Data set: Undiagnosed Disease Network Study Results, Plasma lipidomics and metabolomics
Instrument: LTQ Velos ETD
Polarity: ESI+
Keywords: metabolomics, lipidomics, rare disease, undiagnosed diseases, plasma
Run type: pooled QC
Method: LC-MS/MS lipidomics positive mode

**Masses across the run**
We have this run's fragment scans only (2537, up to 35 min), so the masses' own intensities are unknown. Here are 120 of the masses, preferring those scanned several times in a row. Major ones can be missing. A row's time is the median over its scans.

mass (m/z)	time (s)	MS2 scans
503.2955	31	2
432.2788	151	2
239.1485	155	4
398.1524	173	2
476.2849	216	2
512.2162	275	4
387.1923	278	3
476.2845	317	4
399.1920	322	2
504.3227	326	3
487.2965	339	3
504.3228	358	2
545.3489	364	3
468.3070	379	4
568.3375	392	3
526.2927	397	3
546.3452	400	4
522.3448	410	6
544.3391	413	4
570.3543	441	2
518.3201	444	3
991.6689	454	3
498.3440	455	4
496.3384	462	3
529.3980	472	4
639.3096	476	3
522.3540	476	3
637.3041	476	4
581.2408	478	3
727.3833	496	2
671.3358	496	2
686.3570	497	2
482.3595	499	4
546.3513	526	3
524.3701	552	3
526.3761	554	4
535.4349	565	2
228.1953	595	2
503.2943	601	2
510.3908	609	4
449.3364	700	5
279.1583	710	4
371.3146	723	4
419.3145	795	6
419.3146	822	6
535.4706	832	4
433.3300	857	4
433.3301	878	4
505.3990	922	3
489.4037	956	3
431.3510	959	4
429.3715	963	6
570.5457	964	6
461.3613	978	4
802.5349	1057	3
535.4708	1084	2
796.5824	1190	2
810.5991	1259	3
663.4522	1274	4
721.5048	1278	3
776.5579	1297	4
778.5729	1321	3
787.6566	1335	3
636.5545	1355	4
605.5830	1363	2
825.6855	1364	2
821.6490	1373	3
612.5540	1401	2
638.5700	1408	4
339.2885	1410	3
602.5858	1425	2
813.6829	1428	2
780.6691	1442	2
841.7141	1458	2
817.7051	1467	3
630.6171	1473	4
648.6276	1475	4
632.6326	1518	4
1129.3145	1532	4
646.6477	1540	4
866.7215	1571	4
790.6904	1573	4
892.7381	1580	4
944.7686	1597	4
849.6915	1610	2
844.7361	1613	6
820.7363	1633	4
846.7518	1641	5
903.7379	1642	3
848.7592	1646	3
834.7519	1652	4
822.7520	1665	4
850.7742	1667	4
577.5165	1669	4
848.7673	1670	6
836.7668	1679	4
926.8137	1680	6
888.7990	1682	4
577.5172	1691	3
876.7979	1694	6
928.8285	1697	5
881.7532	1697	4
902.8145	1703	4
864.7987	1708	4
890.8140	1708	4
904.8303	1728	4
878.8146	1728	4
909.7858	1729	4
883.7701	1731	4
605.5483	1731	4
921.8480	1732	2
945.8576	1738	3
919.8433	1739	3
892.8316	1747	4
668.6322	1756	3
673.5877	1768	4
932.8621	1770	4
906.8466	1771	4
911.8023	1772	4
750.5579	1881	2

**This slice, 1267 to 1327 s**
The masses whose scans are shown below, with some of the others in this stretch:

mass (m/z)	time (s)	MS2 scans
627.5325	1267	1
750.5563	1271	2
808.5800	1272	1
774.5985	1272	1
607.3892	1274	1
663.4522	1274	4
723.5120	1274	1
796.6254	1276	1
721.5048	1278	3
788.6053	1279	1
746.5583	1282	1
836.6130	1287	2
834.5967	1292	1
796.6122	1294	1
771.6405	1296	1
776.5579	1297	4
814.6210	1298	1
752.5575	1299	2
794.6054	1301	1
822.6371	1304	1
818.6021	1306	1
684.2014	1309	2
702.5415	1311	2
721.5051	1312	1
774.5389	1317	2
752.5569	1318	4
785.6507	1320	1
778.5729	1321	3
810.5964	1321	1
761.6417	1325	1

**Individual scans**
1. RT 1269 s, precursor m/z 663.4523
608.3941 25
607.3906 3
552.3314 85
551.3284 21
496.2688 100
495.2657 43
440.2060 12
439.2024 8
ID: Likely Tris(2,4-di-tert-butylphenyl)phosphate, CC(C)(C)c1ccc(OP(=O)(Oc2ccc(C(C)(C)C)cc2C(C)(C)C)Oc2ccc(C(C)(C)C)cc2C(C)(C)C)c(C(C)(C)C)c1 (C42H63O4P, [M+H]+).

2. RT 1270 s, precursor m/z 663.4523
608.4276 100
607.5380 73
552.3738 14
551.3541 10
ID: Composition C42H64O4P+; not identified further. This scan alone may not settle the call.

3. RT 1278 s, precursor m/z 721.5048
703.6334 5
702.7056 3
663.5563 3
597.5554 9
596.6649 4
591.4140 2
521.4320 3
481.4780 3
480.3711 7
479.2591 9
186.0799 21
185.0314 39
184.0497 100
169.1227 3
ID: Best ion formula, uncertain: C38H73O12+. This scan alone may not settle the call. Some main peaks are unassigned, so the spectrum may be mixed.

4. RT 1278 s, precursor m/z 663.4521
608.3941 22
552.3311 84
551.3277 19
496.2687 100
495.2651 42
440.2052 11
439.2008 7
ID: Likely Tris(2,4-di-tert-butylphenyl)phosphate, CC(C)(C)c1ccc(OP(=O)(Oc2ccc(C(C)(C)C)cc2C(C)(C)C)Oc2ccc(C(C)(C)C)cc2C(C)(C)C)c(C(C)(C)C)c1 (C42H63O4P, [M+H]+).

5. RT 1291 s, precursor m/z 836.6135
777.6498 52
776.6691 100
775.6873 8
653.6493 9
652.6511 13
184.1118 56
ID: Best ion formula, uncertain: C48H87NO8P+.

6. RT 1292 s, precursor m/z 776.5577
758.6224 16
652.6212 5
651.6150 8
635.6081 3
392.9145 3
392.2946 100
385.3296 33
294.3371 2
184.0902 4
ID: Best ion formula, uncertain: C45H79NO7P+. Class: Glycerophospholipids.
Peaks:
  385.3296 C23H45O4+
  392.2946 C27H38NO+

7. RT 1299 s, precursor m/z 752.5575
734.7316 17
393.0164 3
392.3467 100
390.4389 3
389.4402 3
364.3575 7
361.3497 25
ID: Best ion formula, uncertain: C43H79NO7P+. This scan alone may not settle the call.

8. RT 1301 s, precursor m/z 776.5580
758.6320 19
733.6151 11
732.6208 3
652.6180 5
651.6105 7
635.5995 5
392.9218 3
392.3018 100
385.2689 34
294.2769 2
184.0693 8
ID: Composition C45H79NO7P+; not identified further.

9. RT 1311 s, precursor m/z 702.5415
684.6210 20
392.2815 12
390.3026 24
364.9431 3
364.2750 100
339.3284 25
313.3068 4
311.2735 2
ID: Best ion formula, uncertain: C39H77NO7P+. This scan alone may not settle the call.

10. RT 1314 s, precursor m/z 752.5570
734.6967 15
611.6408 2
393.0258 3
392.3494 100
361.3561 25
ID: Best ion formula, uncertain: C43H79NO7P+. This scan alone may not settle the call.

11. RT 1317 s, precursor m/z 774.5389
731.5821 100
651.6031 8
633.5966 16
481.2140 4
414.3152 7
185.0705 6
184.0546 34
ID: Best ion formula, uncertain: C43H78NNaO7P+. This scan alone may not settle the call. Some main peaks are unassigned, so the spectrum may be mixed.

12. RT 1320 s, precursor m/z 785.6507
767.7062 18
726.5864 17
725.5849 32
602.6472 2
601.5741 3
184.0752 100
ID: Probably SM 40:2;O2, C45H89N2O6P, as [M+H]+.
Peaks:
  184.0752 C12H10NO+
  725.5849 C43H82O6P+ (loss of C2H8N2)

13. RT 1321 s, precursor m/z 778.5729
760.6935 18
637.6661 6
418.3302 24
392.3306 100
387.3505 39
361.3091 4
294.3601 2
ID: Best ion formula, uncertain: C45H81NO7P+. Class: Glycerophospholipids. This scan alone may not settle the call.
Peaks:
  361.3091 C24H41O2+
  387.3505 C26H45NO+•
  392.3306 C28H42N+
  418.3302 C26H44NO3+

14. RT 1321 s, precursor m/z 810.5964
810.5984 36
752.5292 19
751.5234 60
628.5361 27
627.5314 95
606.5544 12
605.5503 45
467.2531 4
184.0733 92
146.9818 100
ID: Composition C44H86NNaO8P+; not identified further. This scan alone may not settle the call.
Peaks:
  146.9818 C2H5NaO4P+
  467.2531 C23H41NaO6P+
  605.5503 C39H73O4+
  751.5234 C41H77NaO8P+ (loss of C3H9N)
  810.5984 C44H86NNaO8P+ precursor

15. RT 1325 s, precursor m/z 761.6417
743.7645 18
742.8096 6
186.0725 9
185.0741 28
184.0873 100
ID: Best ion formula, uncertain: C43H88N2O6P+. The selected precursor is its M+2 isotope peak.

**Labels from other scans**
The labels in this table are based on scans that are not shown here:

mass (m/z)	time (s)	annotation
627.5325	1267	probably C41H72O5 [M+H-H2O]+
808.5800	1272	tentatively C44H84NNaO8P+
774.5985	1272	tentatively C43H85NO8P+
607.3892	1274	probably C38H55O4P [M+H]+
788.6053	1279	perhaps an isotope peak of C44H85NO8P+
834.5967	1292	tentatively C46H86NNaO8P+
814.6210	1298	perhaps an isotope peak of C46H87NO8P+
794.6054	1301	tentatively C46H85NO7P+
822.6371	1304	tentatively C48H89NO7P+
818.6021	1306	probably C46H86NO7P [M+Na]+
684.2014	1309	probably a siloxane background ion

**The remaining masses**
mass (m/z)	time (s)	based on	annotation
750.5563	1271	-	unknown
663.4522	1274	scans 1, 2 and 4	likely Tris(2,4-di-tert-butylphenyl)phosphate, C42H63O4P [M+H]+, usually a lab contaminant
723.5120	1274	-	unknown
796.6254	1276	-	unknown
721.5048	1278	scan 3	tentatively C38H73O12+ (the spectrum may be mixed)
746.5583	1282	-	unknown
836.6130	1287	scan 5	tentatively C48H87NO8P+
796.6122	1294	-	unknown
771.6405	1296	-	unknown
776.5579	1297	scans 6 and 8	tentatively C45H79NO7P+
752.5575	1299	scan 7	tentatively C43H79NO7P+
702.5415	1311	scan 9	tentatively C39H77NO7P+
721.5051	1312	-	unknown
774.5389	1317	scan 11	tentatively C43H78NNaO7P+ (the spectrum may be mixed)
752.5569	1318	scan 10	tentatively C43H79NO7P+
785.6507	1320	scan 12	likely SM 40:2;O2, C45H89N2O6P [M+H]+
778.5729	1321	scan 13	tentatively C45H81NO7P+
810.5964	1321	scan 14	probably C44H86NNaO8P+
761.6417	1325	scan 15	perhaps an isotope peak of C43H88N2O6P+